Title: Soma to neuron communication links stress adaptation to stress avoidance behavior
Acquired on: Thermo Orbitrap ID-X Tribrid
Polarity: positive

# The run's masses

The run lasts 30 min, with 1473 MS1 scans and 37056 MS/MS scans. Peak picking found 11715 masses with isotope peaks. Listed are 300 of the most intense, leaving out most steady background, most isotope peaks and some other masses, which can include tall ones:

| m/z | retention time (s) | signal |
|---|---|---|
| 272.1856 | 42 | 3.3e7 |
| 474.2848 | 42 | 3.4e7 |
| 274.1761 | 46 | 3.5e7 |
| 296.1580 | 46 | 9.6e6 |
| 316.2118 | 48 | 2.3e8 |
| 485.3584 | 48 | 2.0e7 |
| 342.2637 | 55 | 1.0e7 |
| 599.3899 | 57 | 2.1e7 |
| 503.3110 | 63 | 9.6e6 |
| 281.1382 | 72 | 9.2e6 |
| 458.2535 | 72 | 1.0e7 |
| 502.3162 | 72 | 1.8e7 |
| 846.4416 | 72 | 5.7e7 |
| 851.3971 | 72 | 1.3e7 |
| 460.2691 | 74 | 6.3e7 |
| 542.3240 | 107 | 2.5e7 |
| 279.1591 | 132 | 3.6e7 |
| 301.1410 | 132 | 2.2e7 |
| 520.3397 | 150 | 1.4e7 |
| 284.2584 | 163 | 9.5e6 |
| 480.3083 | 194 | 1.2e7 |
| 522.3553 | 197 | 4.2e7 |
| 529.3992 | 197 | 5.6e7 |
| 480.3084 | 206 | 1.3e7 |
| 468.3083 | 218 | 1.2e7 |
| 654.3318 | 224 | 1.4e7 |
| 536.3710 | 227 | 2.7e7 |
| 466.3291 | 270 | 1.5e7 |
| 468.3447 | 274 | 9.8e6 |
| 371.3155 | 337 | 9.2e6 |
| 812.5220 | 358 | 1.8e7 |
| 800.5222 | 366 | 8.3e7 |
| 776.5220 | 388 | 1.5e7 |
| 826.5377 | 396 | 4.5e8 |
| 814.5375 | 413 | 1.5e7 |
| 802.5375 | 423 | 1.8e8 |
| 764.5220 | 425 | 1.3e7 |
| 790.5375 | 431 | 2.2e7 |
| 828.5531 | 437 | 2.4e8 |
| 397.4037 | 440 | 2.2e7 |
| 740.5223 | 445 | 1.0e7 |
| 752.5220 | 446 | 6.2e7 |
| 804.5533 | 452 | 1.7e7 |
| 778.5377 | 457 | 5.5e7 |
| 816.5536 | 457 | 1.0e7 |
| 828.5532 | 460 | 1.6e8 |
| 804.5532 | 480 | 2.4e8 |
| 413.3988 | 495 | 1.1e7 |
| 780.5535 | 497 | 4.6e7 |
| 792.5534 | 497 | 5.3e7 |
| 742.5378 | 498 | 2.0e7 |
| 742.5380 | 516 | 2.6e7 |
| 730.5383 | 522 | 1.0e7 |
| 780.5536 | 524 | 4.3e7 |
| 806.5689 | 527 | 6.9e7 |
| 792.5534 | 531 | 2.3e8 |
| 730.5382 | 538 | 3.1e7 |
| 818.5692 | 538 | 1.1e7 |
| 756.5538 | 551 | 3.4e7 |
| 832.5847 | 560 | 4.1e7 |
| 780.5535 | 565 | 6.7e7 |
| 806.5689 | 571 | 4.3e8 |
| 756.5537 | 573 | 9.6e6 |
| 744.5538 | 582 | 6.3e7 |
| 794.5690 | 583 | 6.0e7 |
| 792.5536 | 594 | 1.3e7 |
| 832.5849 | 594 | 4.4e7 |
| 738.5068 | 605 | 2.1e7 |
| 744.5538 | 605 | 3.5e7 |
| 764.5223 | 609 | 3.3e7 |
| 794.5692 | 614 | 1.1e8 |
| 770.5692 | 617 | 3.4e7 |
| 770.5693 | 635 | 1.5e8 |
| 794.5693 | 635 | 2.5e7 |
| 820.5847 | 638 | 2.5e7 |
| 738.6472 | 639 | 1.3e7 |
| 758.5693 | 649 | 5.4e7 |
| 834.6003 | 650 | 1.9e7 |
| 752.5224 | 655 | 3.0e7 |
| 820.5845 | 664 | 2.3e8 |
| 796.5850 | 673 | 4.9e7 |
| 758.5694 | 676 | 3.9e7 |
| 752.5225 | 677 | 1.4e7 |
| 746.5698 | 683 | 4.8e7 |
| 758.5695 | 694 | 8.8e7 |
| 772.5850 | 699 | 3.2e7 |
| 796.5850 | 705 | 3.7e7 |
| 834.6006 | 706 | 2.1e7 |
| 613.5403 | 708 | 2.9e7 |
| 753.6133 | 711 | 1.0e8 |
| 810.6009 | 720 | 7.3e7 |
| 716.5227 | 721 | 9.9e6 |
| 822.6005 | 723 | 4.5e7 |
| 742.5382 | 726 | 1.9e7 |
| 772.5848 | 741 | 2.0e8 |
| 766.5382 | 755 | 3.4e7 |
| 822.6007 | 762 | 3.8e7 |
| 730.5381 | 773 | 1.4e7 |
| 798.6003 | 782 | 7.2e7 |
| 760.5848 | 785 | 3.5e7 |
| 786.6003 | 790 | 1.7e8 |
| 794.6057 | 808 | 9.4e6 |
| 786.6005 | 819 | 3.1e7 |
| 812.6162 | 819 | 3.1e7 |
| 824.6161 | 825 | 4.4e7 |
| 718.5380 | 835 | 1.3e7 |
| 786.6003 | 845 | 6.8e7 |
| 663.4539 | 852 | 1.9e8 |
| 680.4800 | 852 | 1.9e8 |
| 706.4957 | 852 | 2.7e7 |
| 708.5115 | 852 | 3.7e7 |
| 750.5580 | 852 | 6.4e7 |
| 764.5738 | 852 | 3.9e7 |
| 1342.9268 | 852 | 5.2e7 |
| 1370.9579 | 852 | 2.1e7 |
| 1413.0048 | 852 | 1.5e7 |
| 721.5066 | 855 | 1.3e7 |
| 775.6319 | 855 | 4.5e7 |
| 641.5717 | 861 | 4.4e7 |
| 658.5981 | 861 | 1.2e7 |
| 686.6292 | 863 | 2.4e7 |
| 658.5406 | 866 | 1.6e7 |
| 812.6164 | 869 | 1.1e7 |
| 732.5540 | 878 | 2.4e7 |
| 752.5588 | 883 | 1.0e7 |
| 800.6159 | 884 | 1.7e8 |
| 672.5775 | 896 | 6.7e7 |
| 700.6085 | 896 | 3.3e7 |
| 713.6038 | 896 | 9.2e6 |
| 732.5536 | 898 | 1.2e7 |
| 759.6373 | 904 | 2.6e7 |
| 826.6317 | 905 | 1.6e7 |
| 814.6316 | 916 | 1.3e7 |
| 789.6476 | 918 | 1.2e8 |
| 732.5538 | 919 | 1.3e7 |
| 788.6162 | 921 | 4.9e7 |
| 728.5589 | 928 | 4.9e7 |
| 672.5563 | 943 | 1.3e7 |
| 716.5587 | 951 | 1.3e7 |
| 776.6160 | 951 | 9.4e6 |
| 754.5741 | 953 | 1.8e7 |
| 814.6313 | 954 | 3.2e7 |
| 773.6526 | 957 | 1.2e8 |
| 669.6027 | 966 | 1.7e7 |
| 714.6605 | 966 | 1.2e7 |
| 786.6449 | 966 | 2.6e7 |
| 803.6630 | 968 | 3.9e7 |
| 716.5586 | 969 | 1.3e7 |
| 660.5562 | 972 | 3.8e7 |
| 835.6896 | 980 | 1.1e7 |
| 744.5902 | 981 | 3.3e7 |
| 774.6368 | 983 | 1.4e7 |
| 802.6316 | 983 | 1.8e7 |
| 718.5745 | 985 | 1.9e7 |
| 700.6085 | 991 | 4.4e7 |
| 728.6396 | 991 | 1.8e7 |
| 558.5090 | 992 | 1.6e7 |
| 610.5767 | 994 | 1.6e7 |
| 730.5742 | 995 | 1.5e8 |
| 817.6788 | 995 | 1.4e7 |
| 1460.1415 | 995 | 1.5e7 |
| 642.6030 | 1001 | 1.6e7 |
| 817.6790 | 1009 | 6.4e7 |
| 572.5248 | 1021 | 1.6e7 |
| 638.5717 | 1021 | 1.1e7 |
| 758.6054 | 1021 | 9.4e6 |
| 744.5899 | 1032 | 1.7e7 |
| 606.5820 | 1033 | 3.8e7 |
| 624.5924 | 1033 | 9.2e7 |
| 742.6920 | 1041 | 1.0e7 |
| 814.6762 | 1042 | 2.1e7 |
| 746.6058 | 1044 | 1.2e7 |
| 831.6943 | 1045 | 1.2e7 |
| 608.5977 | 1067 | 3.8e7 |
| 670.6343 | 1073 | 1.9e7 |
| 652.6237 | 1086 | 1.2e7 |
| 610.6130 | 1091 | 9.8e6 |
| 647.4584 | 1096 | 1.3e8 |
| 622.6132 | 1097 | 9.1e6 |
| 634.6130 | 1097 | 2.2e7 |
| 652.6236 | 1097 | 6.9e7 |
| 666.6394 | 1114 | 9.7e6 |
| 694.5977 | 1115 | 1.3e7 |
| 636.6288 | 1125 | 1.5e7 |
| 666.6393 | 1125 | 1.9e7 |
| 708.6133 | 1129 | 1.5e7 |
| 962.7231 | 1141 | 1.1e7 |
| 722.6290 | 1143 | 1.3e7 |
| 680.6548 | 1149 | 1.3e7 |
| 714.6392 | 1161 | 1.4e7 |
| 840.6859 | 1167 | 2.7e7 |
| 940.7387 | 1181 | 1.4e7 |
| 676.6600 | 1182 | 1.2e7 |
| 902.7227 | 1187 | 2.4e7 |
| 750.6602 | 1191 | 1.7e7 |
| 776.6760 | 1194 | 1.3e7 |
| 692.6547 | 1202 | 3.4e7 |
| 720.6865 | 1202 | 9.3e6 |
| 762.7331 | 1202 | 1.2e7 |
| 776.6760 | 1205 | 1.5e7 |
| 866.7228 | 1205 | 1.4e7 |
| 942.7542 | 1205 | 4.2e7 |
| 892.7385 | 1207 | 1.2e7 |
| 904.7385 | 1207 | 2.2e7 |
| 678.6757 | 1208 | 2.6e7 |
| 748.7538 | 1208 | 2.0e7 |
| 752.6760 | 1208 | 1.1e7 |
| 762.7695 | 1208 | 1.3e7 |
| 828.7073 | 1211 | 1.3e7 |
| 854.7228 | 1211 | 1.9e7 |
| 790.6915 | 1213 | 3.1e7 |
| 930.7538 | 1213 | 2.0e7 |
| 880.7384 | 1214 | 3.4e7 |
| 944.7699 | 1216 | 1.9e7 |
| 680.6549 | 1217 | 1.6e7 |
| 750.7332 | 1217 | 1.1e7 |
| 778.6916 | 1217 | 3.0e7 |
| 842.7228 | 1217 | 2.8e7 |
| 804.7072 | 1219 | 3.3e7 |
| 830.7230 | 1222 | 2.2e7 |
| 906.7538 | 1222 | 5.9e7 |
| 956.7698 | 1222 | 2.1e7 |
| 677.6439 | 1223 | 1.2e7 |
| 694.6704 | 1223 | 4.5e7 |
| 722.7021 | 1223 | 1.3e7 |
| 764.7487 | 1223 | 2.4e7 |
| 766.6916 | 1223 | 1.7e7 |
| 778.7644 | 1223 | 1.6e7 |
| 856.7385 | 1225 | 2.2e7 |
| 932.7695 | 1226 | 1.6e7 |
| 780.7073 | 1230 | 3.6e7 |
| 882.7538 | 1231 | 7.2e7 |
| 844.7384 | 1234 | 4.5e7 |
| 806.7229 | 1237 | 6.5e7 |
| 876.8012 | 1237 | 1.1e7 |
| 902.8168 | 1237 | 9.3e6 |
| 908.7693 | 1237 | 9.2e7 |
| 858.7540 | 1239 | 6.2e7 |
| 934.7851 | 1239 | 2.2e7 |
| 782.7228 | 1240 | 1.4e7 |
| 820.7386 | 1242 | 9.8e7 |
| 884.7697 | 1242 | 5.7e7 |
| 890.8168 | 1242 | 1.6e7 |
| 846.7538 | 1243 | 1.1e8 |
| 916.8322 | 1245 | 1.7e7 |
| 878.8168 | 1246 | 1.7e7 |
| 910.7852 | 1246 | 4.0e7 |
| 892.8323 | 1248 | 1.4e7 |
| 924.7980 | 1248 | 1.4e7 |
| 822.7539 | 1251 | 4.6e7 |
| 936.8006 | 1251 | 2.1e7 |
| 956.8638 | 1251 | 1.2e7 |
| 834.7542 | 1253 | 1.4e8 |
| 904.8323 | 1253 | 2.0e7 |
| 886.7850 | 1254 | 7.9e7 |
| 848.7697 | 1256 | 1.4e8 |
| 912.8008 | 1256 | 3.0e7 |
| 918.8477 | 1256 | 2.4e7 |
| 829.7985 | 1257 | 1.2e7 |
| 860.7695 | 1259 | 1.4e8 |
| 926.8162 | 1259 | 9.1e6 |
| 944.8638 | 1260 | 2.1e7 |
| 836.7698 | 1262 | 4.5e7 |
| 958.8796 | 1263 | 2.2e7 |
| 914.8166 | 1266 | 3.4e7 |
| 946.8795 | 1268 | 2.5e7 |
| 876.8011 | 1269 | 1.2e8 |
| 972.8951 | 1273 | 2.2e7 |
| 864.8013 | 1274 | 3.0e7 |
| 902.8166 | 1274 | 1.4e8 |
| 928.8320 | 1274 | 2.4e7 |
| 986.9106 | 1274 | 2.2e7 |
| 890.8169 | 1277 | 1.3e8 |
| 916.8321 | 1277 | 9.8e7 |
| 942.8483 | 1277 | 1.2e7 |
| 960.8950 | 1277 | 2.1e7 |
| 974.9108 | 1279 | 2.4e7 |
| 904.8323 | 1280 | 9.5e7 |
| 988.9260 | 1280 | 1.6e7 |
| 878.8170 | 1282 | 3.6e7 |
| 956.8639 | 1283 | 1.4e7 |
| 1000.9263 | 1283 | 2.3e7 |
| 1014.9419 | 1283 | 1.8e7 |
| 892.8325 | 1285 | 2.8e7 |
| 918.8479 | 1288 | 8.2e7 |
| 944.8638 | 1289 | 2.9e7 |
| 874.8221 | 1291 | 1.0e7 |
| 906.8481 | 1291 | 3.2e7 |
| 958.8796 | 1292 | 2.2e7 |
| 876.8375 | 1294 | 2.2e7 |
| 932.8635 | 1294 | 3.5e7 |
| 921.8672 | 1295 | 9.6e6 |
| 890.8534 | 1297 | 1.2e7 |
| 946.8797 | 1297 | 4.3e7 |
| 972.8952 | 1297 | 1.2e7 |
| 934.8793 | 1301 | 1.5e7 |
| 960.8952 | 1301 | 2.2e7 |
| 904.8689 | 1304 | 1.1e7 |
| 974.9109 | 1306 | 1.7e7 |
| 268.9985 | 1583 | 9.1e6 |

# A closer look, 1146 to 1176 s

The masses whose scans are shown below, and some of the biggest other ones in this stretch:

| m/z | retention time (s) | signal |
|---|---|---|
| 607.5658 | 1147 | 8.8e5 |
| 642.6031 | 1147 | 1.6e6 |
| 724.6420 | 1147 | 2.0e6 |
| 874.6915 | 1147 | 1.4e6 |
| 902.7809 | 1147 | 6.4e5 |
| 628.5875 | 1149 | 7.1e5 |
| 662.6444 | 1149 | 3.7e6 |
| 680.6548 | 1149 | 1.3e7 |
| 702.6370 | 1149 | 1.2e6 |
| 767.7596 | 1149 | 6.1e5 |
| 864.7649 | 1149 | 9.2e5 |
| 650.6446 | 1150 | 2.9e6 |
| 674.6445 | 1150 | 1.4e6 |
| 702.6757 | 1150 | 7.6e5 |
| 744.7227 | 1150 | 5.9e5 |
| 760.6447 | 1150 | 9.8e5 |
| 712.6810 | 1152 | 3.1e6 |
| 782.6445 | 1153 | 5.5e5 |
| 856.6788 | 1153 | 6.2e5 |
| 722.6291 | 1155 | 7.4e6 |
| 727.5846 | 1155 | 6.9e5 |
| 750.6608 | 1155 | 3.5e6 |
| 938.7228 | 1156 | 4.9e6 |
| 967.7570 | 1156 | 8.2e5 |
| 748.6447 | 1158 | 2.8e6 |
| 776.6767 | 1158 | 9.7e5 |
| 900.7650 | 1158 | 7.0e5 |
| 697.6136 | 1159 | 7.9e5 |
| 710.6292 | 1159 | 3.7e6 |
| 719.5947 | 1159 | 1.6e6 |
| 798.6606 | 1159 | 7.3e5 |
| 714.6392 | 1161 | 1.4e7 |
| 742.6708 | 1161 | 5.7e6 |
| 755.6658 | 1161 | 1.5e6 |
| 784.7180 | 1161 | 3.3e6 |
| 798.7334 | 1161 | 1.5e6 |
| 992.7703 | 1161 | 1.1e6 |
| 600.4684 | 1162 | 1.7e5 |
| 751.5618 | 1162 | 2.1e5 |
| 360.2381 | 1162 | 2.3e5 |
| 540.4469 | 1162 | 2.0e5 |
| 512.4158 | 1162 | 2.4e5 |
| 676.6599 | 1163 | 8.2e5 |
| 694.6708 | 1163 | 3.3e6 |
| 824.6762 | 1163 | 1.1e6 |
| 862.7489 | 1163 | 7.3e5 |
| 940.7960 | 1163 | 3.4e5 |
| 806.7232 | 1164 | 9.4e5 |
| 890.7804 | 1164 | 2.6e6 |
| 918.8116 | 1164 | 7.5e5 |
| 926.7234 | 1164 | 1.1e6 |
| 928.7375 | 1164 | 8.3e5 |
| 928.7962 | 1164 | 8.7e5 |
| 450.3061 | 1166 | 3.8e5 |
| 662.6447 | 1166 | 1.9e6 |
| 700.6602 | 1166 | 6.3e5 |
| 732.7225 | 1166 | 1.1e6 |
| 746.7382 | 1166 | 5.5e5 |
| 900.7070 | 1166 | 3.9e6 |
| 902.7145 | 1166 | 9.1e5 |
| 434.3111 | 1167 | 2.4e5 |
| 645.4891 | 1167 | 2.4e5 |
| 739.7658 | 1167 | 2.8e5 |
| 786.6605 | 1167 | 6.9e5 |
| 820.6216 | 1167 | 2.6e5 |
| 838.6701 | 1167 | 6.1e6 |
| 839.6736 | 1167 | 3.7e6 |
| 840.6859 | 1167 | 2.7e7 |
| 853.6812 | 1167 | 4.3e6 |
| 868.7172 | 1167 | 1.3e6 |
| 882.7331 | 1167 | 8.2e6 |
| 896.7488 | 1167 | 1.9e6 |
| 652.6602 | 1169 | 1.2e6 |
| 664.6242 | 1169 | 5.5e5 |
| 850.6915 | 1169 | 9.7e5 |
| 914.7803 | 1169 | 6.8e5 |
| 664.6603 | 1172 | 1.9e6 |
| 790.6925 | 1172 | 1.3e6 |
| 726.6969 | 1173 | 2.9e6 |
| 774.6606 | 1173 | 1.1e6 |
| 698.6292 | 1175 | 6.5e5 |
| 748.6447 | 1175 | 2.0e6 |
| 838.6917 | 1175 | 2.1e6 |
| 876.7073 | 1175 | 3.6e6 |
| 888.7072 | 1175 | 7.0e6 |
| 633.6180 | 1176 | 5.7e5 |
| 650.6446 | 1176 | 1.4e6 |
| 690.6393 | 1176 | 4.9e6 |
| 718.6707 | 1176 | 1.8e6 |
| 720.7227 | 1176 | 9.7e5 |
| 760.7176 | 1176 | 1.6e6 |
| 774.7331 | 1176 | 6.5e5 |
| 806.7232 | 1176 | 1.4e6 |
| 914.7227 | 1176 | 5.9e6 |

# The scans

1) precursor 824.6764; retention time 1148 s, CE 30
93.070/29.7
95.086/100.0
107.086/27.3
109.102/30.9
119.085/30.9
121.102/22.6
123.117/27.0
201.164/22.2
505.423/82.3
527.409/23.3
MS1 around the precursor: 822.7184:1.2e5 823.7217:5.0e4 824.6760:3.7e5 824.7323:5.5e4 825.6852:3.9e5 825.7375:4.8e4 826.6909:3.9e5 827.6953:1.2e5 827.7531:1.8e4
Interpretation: Ion C52H90NO6+, likely [M+NH4]+ of C52H86O6; structure open. (p = 0.94).
Assigned peaks: 93.070 C7H9+ | 95.086 C7H11+ | 107.086 C8H11+ | 109.102 C8H13+ | 119.085 C9H11+ | 121.102 C9H13+ | 123.117 C9H15+ | 201.164 C15H21+ | 505.423 C32H57O4+ | 527.409 C34H55O4+

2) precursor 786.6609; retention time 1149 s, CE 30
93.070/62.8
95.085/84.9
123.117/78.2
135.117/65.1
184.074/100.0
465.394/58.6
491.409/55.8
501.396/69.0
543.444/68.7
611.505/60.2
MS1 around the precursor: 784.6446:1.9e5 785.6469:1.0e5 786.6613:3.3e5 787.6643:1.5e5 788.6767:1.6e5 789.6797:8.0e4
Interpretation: Lipid: TG 46:5 (C49H84O6, [M+NH4]+).
Assigned peaks: 93.070 C7H9+ | 95.085 C7H11+ | 123.117 C9H15+ | 135.117 C10H15+ | 465.394 C29H53O4+ | 491.409 C31H55O4+

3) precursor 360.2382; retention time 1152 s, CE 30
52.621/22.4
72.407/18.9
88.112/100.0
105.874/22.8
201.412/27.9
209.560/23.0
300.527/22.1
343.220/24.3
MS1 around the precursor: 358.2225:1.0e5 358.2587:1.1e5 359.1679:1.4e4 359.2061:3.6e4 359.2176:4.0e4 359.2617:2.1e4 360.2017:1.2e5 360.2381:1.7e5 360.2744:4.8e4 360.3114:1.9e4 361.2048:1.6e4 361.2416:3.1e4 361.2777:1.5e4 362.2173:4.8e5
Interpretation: Ion formula probably C18H34NO6+. A better scan would help confirm this. Much of the strong signal is not assigned to this ion. The spectrum may be mixed.

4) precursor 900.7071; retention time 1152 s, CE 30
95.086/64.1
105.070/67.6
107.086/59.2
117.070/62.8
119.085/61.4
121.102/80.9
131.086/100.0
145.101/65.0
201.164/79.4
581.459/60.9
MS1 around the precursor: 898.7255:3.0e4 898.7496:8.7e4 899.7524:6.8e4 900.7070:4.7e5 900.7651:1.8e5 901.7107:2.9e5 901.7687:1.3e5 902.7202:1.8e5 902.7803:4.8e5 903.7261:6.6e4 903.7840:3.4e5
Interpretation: Formula only (level 4): ion C58H94NO6+; adduct uncertain.
Assigned peaks: 95.086 C7H11+ | 105.070 C8H9+ | 107.086 C8H11+ | 117.070 C9H9+ | 119.085 C9H11+ | 121.102 C9H13+ | 131.086 C10H11+ | 145.101 C11H13+ | 201.164 C15H21+ | 581.459 C41H59NO+•

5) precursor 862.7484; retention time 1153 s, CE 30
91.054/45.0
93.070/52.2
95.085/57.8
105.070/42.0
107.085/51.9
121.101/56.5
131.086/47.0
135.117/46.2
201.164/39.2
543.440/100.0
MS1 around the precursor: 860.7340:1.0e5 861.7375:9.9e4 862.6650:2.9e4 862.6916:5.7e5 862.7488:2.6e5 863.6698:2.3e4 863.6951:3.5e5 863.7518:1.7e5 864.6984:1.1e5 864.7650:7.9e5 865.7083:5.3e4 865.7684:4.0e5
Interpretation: Ion formula C53H100NO7+; adduct and structure open. (p = 0.97) The spectrum may be mixed.
Assigned peaks: 91.054 C7H7+ | 93.070 C7H9+ | 95.085 C7H11+ | 105.070 C8H9+ | 107.085 C8H11+ | 121.101 C9H13+ | 131.086 C10H11+ | 135.117 C10H15+ | 201.164 C15H21+

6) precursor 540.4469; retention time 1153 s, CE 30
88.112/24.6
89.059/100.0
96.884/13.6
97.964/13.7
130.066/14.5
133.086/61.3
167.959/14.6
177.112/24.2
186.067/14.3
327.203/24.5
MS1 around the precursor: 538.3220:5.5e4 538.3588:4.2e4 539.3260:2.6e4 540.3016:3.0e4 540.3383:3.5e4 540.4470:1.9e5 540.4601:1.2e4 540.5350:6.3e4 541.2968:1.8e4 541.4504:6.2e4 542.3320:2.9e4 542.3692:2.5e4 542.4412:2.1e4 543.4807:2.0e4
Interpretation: Ion formula C28H62NO8+; adduct and structure open. (p = 0.98)

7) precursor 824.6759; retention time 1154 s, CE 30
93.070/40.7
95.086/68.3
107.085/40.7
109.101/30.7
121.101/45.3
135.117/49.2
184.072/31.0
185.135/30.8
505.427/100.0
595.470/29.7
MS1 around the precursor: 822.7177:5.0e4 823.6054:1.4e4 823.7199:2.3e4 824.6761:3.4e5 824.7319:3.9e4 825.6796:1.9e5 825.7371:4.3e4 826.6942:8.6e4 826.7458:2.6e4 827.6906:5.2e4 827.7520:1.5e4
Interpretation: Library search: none. Formula: undetermined. Small ions: 121.101 C9H13+, 109.101 C8H13+, 107.085 C8H11+, 95.086 C7H11+, 93.070 C7H9+.

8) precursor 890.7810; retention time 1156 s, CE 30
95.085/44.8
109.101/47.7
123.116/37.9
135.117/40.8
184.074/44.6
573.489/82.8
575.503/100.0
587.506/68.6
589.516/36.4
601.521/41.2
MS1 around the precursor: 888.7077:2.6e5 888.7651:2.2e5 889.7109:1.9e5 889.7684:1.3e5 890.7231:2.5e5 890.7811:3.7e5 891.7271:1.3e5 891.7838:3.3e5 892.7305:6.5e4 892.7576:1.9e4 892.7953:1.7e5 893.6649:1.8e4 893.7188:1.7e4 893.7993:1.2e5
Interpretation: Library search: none. Formula: undetermined. Small ions: 123.116 C9H15+, 109.101 C8H13+, 95.085 C7H11+.

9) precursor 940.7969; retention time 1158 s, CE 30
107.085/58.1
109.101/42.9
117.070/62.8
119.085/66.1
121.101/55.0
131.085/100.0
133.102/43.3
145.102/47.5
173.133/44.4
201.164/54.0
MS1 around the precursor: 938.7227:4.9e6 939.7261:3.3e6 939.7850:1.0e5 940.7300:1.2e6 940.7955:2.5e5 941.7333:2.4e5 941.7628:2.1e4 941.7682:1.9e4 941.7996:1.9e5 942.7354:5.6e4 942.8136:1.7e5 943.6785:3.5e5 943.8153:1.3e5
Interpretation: Ion formula probably C59H106NO7+. The spectrum may be mixed.
Assigned peaks: 107.085 C8H11+ | 109.101 C8H13+ | 117.070 C9H9+ | 119.085 C9H11+ | 121.101 C9H13+ | 131.085 C10H11+ | 133.102 C10H13+ | 145.102 C11H13+ | 173.133 C13H17+ | 201.164 C15H21+

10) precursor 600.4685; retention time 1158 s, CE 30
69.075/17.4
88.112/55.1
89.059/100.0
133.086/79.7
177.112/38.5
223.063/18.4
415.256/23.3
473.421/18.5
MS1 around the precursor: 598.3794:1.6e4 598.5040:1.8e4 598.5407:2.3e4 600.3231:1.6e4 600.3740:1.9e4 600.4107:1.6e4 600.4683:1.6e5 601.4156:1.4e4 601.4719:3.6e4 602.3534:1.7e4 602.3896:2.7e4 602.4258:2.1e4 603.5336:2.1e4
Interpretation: Ion formula C30H66NO10+; adduct and structure open. (p = 1.00).
Assigned peaks: 89.059 C4H9O2+ | 133.086 C6H13O3+ | 177.112 C8H17O4+

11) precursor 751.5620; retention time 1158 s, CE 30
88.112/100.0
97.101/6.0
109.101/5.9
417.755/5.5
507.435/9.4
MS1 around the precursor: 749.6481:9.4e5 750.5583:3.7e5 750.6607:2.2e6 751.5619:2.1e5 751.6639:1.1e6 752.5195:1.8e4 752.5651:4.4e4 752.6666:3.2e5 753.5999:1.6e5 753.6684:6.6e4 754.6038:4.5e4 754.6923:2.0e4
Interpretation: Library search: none. Tentative formulas, best first: C46H75N2O6+, score 0.16. Small ions: 109.101 C8H13+, 97.101 C7H13+, 88.112 C5H14N+. The spectrum may be mixed.

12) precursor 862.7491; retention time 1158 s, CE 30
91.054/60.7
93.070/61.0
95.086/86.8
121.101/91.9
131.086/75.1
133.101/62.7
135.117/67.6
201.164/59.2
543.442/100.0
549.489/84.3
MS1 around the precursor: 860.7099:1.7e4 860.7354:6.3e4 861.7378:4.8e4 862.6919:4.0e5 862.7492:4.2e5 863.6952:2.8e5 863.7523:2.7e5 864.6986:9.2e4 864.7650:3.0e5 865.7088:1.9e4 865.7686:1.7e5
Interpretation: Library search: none. Formula: undetermined. Small ions: 133.101 C10H13+, 131.086 C10H11+, 121.101 C9H13+, 95.086 C7H11+, 91.054 C7H7+. Possible markers: 91.054 (benzyl or tropylium).

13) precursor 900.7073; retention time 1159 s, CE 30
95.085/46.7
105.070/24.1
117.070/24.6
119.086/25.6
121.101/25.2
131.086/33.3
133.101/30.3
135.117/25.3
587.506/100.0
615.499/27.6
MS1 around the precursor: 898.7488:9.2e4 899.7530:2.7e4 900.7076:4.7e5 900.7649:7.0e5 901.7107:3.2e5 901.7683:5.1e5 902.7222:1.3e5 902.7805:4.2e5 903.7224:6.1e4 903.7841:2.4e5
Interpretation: Ion formula probably C58H94NO6+. (p = 0.82) The spectrum may be mixed.
Assigned peaks: 95.085 C7H11+ | 105.070 C8H9+ | 117.070 C9H9+ | 119.086 C9H11+ | 121.101 C9H13+ | 131.086 C10H11+ | 133.101 C10H13+ | 135.117 C10H15+ | 587.506 C41H65NO+• | 615.499 C39H67O5+

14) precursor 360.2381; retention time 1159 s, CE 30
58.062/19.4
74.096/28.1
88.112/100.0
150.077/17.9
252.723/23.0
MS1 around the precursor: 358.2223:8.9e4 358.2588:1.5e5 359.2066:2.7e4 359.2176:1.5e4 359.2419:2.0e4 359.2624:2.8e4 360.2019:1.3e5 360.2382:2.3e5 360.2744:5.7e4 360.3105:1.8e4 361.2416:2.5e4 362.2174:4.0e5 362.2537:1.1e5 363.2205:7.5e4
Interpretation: Ion formula probably C18H34NO6+. This ion alone may not settle the call. (p = 0.80).
Assigned peaks: 74.096 C4H12N+ | 88.112 C5H14N+

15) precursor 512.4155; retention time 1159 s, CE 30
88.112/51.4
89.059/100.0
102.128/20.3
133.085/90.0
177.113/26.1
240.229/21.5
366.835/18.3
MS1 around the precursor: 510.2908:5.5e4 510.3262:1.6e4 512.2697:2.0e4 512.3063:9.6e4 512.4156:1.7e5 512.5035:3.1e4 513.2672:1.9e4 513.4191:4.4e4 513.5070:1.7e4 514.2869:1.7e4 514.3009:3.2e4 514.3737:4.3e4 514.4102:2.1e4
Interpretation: Ion formula C26H58NO8+; adduct and structure open. (p = 0.99).
Assigned peaks: 89.059 C4H9O2+ | 133.085 C6H13O3+

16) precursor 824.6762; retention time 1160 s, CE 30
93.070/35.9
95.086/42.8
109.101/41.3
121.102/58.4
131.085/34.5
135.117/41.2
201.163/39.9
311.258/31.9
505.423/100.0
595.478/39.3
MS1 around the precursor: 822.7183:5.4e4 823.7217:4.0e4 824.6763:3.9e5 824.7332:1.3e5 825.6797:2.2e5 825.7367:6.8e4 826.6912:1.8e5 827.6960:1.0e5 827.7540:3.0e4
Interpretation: Ion formula C52H90NO6+; adduct and structure open. (p = 1.00).
Assigned peaks: 93.070 C7H9+ | 95.086 C7H11+ | 109.101 C8H13+ | 121.102 C9H13+ | 131.085 C10H11+ | 135.117 C10H15+ | 201.163 C15H21+ | 311.258 C19H35O3+ | 505.423 C32H57O4+ | 595.478 C35H65NO6+•

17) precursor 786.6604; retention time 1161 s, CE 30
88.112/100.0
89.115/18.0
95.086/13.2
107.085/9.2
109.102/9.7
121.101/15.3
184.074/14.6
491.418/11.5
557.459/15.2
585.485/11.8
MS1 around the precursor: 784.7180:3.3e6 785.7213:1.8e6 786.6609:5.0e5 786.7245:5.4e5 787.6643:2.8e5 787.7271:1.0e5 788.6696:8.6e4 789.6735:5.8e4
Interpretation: Ion formula C49H88NO6+; adduct and structure open. (p = 0.93).
Assigned peaks: 95.086 C7H11+ | 107.085 C8H11+ | 109.102 C8H13+ | 121.101 C9H13+

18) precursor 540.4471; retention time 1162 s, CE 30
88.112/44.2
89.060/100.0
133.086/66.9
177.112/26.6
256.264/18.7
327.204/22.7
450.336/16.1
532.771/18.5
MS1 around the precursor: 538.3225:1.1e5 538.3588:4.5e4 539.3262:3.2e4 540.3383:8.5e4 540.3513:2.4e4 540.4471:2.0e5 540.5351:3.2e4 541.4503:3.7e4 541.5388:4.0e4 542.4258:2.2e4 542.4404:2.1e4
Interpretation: Ion formula C28H62NO8+; adduct and structure open. (p = 0.98) Likely class: Organooxygen compounds.

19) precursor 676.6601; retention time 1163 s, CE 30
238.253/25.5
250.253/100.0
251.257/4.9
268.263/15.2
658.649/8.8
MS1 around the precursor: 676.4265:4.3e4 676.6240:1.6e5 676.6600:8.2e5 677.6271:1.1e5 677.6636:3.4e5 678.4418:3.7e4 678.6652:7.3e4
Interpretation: Ion formula C44H86NO3+; adduct and structure open. (p = 1.00).
Assigned peaks: 238.253 C16H32N+ | 250.253 C17H32N+ | 268.263 C17H34NO+ | 658.649 C44H84NO2+ loss of H2O

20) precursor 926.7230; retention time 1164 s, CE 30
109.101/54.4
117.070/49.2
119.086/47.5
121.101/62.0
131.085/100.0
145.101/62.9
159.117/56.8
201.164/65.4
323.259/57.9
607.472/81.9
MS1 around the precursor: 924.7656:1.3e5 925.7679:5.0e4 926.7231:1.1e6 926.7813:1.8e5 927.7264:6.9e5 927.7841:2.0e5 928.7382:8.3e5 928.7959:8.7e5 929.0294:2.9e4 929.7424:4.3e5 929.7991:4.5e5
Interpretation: Ion C60H96NO6+, likely [M+NH4]+ of C60H92O6; structure open. (p = 0.98).
Assigned peaks: 109.101 C8H13+ | 117.070 C9H9+ | 119.086 C9H11+ | 121.101 C9H13+ | 131.085 C10H11+ | 145.101 C11H13+ | 159.117 C12H15+ | 201.164 C15H21+ | 607.472 C40H63O4+

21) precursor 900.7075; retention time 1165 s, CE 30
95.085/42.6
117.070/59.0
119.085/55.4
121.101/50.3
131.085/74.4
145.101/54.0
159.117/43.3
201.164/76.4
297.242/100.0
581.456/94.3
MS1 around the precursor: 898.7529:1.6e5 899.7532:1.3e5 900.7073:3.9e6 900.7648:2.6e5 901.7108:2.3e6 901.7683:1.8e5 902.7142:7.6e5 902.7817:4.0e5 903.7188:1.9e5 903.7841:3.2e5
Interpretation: Lipid: TG 55:11 (C58H90O6, [M+NH4]+).
Assigned peaks: 95.085 C7H11+ | 117.070 C9H9+ | 119.085 C9H11+ | 121.101 C9H13+ | 131.085 C10H11+ | 145.101 C11H13+ | 159.117 C12H15+ | 201.164 C15H21+ | 297.242 C18H33O3+ | 581.456 C38H61O4+

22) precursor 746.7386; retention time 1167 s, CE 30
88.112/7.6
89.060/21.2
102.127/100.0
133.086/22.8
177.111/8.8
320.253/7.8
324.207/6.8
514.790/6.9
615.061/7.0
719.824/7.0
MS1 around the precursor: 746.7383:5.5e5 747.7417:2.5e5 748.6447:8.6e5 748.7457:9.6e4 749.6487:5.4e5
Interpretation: Ion formula probably C49H96NO3+. (p = 0.63).
Assigned peaks: 88.112 C5H14N+ | 102.127 C6H16N+

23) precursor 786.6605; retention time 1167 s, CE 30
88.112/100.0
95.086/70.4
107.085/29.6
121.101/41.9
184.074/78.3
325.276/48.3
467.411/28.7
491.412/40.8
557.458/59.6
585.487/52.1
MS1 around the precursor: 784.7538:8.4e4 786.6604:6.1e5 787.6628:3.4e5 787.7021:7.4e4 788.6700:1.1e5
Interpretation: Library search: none. Formula: undetermined. Small ions: 121.101 C9H13+, 107.085 C8H11+, 95.086 C7H11+, 88.112 C5H14N+.

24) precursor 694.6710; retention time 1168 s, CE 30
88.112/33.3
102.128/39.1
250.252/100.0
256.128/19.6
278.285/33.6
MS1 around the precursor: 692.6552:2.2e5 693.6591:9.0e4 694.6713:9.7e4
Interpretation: Ion formula probably C44H88NO4+. A better scan would help confirm this. (p = 0.71).
Assigned peaks: 88.112 C5H14N+ | 102.128 C6H16N+ | 250.252 C17H32N+

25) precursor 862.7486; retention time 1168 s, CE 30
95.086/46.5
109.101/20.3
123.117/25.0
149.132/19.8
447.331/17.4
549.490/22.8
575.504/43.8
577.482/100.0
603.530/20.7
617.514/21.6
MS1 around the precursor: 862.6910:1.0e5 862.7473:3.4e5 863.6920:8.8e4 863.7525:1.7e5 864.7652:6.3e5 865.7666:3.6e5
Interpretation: Ion formula probably C53H100NO7+.
Assigned peaks: 95.086 C7H11+ | 109.101 C8H13+ | 123.117 C9H15+ | 149.132 C11H17+ | 447.331 C24H47O7+ | 577.482 C36H65O5+ | 617.514 C39H69O5+

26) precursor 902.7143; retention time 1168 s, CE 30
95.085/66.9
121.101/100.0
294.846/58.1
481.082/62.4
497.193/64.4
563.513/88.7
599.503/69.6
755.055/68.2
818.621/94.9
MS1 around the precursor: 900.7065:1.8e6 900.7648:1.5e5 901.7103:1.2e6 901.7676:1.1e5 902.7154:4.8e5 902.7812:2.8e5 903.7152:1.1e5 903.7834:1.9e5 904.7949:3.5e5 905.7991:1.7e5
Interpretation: Ion formula probably C58H94NO6+. What was isolated is the M+2 isotope of that ion.

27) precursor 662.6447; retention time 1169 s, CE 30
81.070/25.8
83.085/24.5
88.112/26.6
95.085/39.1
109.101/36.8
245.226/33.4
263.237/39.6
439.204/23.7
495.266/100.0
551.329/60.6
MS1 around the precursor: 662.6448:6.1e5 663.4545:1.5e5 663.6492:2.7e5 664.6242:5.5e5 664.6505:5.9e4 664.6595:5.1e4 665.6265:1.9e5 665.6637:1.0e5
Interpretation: Ion formula C43H84NO3+; adduct and structure open. A better scan would help confirm this. (p = 0.96).
Assigned peaks: 81.070 C6H9+ | 83.085 C6H11+ | 88.112 C5H14N+ | 95.085 C7H11+ | 109.101 C8H13+ | 245.226 C18H29+ | 263.237 C18H31O+

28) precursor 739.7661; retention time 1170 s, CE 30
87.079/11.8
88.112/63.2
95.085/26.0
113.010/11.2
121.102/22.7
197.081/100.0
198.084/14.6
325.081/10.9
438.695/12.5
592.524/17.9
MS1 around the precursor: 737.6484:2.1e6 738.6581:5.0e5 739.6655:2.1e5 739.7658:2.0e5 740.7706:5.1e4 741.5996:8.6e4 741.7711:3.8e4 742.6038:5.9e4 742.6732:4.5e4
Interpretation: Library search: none. Formula: undetermined. Small ions: 95.085 C7H11+, 88.112 C5H14N+. The spectrum may be mixed.

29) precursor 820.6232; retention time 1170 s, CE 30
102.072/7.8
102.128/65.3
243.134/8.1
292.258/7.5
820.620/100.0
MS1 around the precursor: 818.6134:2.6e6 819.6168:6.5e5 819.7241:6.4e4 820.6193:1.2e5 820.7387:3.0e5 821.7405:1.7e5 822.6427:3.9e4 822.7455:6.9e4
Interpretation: Ion formula probably C48H87NO7P+. A better scan would help confirm this. (p = 0.77) The spectrum may be mixed.
Assigned peaks: 102.128 C6H16N+ | 820.620 C48H87NO7P+ precursor

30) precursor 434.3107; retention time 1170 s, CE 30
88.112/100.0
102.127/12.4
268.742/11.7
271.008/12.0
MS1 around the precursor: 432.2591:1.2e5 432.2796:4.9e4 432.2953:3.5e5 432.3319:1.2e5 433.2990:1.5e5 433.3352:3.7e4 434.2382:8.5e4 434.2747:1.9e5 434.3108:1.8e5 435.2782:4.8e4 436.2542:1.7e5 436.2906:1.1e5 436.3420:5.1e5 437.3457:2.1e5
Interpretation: Ion formula probably C22H44NO7+. This ion alone may not settle the call. (p = 0.76) The spectrum may be mixed.
Assigned peaks: 88.112 C5H14N+ | 102.127 C6H16N+

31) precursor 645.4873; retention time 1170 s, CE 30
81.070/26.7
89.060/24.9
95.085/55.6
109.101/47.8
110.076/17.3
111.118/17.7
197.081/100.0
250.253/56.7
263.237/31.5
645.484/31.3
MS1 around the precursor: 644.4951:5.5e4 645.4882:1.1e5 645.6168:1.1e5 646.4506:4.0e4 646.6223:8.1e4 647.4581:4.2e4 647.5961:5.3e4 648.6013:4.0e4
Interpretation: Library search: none. Tentative formulas, best first: C35H69N2O6S+, score 0.09. Small ions: 109.101 C8H13+, 95.085 C7H11+, 89.060 C4H9O2+, 81.070 C6H9+. Possible markers: 89.060 (polyethylene glycol unit). The spectrum may be mixed.

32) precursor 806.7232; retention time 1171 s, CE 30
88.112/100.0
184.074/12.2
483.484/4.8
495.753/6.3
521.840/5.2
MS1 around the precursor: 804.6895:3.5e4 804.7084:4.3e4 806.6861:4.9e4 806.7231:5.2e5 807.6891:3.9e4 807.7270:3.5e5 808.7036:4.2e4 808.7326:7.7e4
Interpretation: Ion formula C50H96NO6+; adduct and structure open. (p = 0.91).
Assigned peaks: 88.112 C5H14N+

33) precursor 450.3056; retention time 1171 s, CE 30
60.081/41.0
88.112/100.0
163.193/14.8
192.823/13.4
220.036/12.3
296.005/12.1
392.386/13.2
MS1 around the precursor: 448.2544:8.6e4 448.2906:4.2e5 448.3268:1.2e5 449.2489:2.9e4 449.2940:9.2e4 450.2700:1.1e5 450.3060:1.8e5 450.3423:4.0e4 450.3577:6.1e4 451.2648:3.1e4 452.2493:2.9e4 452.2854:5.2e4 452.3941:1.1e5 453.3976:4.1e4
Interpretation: Ion formula probably C22H44NO8+. This ion alone may not settle the call. (p = 0.57) The spectrum may be mixed.
Assigned peaks: 60.081 C3H10N+ | 88.112 C5H14N+

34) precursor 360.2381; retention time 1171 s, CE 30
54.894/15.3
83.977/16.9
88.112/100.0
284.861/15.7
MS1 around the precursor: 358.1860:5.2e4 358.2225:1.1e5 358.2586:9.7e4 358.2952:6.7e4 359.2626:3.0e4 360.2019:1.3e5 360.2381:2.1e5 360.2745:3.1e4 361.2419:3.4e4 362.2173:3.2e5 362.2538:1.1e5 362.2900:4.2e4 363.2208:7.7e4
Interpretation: Ion formula probably C18H34NO6+. A better scan would help confirm this. (p = 0.86).
Assigned peaks: 88.112 C5H14N+

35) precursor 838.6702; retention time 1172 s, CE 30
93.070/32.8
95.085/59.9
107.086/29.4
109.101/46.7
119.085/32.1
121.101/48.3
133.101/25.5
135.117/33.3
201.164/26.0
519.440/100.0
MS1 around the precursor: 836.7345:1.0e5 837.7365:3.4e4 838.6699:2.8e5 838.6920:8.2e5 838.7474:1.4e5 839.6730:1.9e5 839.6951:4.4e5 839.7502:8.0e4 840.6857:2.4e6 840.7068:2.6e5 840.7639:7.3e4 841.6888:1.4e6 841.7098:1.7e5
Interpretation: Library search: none. Formula: undetermined. Small ions: 135.117 C10H15+, 133.101 C10H13+, 121.101 C9H13+, 119.085 C9H11+, 109.101 C8H13+, 107.086 C8H11+, 95.085 C7H11+, 93.070 C7H9+. The spectrum may be mixed.

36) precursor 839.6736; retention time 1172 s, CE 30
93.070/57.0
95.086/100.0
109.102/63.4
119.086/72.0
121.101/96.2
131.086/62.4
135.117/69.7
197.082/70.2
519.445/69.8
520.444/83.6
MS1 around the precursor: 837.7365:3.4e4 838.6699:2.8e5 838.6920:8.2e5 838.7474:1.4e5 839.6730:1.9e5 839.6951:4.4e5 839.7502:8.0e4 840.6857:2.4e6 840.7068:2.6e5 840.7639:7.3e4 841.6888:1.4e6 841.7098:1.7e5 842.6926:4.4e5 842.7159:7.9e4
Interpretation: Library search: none. Formula: undetermined. Small ions: 135.117 C10H15+, 121.101 C9H13+, 95.086 C7H11+, 93.070 C7H9+. The spectrum may be mixed.

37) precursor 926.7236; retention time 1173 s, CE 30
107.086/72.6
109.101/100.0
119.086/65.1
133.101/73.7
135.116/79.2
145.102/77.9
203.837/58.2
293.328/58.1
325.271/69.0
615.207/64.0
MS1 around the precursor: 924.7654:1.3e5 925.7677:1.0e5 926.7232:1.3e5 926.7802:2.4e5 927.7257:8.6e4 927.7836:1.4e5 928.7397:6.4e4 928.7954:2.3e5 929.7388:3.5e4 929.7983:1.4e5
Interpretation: Ion formula probably C60H96NO6+. The spectrum may be mixed.
Assigned peaks: 107.086 C8H11+ | 109.101 C8H13+ | 119.086 C9H11+ | 133.101 C10H13+ | 135.116 C10H15+ | 145.102 C11H13+

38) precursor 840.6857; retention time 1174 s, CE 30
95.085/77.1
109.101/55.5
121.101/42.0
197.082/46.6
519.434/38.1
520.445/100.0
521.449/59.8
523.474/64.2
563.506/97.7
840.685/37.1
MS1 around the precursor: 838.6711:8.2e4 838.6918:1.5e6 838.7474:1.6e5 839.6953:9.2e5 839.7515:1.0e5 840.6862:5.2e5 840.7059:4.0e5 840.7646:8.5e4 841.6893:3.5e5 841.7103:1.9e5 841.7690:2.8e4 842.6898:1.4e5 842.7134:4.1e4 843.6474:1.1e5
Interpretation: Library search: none. Formula: undetermined. Small ions: 121.101 C9H13+, 109.101 C8H13+, 95.085 C7H11+.

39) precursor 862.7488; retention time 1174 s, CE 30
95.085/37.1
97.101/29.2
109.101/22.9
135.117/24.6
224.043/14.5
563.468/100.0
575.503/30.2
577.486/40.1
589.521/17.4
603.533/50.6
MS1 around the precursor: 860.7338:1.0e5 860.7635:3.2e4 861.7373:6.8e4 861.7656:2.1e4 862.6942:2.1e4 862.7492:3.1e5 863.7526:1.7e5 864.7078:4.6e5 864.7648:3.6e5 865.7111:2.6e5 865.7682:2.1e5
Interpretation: Ion formula probably C53H100NO7+.
Assigned peaks: 95.085 C7H11+ | 97.101 C7H13+ | 109.101 C8H13+ | 135.117 C10H15+ | 563.468 C35H63O5+ | 575.503 C37H67O4+ | 603.533 C39H71O4+

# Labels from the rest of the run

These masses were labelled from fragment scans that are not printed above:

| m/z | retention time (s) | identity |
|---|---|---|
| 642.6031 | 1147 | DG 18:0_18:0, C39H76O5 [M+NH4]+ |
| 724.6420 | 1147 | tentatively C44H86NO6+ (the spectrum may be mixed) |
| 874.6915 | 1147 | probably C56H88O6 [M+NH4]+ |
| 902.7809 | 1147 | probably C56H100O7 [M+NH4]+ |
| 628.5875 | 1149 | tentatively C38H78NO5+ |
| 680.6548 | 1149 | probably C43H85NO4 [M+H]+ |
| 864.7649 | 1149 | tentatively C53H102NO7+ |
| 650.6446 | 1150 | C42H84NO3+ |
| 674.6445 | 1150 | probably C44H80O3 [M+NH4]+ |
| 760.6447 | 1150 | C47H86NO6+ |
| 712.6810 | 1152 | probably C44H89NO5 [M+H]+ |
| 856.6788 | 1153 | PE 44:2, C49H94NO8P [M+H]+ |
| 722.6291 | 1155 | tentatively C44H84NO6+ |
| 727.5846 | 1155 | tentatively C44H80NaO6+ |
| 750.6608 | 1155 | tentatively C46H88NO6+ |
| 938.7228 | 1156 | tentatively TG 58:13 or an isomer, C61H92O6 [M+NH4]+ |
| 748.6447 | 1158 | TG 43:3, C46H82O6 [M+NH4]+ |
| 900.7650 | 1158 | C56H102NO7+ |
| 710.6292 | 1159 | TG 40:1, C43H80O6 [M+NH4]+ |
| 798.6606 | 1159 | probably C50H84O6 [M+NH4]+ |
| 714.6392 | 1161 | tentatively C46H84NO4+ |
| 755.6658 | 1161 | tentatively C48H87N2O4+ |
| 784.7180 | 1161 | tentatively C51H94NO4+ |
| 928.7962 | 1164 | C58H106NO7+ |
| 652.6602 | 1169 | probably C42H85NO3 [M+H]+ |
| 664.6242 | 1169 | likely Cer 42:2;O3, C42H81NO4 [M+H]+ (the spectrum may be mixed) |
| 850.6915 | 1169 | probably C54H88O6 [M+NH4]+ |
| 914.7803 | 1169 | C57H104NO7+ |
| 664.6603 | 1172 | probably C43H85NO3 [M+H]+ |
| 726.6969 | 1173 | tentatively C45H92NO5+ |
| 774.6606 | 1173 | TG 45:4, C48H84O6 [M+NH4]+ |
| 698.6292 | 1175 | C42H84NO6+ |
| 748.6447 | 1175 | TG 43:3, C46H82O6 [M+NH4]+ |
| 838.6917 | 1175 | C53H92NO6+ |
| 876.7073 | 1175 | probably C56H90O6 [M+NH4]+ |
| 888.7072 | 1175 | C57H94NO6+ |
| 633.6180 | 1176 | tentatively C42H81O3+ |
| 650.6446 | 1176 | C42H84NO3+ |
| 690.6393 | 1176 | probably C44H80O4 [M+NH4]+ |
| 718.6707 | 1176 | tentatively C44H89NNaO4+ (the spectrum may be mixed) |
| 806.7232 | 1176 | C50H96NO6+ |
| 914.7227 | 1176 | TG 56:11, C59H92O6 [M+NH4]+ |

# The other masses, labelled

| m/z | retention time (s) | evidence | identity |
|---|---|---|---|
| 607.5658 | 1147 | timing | probably [M+H-H2O]+ of the molecule that gives 642.6031 (DG 18:0_18:0) |
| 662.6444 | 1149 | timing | probably [M+H-H2O]+ of the molecule that gives 680.6548 (C43H85NO4) |
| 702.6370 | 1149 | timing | probably [M+Na]+ of the molecule that gives 680.6548 (C43H85NO4) |
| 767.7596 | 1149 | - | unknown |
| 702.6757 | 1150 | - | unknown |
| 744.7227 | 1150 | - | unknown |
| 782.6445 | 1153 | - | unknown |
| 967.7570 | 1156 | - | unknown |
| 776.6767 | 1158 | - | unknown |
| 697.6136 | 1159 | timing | probably [M+H]+ of the molecule that gives 714.6392 (tentatively C46H80O4) |
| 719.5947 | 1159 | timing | probably [M+Na]+ of the molecule that gives 714.6392 (tentatively C46H80O4) |
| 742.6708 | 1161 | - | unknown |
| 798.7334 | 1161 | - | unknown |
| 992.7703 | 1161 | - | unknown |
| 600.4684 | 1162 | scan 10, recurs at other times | C30H66NO10+ (perhaps background, or a peak's tail) |
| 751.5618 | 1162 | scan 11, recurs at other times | unknown (perhaps background, or a peak's tail) |
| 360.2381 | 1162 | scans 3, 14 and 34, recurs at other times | tentatively C18H34NO6+ (the spectrum may be mixed) (perhaps background, or a peak's tail) |
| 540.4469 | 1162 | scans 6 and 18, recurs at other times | C28H62NO8+ (perhaps background, or a peak's tail) |
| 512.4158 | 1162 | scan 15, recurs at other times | C26H58NO8+ (perhaps background, or a peak's tail) |
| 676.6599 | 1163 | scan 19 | C44H86NO3+ |
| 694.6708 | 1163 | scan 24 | tentatively C44H88NO4+ |
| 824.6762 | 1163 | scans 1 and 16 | probably C52H86O6 [M+NH4]+ |
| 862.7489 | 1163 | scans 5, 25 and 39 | C53H100NO7+ (the spectrum may be mixed) |
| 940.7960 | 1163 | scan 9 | tentatively C59H106NO7+ (the spectrum may be mixed) |
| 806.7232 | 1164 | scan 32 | C50H96NO6+ |
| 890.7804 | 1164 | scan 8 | unknown |
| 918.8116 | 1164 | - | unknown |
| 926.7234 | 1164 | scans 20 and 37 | probably C60H92O6 [M+NH4]+ |
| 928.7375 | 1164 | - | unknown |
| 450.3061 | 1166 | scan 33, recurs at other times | tentatively C22H44NO8+ (the spectrum may be mixed) (perhaps background, or a peak's tail) |
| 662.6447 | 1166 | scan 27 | probably C43H84NO3+ |
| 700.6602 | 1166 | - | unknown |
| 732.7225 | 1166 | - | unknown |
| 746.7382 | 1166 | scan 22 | tentatively C49H96NO3+ |
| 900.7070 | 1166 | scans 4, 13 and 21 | TG 55:11, C58H90O6 [M+NH4]+ |
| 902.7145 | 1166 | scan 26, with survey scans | probably an isotope peak of 900.7070 |
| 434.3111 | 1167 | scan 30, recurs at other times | tentatively C22H44NO7+ (the spectrum may be mixed) (perhaps background, or a peak's tail) |
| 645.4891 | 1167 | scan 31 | unknown |
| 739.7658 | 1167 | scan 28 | unknown |
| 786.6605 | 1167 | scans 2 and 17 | TG 46:5, C49H84O6 [M+NH4]+ |
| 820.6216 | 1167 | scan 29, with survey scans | probably an isotope peak of 817.6103, and not the ion that its scan alone suggests |
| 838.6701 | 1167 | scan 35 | unknown |
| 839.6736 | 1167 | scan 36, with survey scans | probably an isotope peak of 838.6701 |
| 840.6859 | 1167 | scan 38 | unknown |
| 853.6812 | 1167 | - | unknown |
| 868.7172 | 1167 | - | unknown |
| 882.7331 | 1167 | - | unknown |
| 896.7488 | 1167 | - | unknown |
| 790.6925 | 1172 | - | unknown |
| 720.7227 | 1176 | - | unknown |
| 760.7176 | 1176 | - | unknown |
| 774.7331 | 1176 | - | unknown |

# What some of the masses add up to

- At 1147 s, 2 masses probably come from one molecule, DG 18:0_18:0 (C39H76O5): 642.6031 [M+NH4]+ and 607.5658 [M+H-H2O]+.
- At 1149 s, 3 masses probably come from one molecule, C43H85NO4: 680.6548 [M+H]+, 702.6370 [M+Na]+ and 662.6444 [M+H-H2O]+.
- At 1161 s, 3 masses probably come from one molecule, C46H80O4: 714.6392 [M+NH4]+, 697.6136 [M+H]+ and 719.5947 [M+Na]+.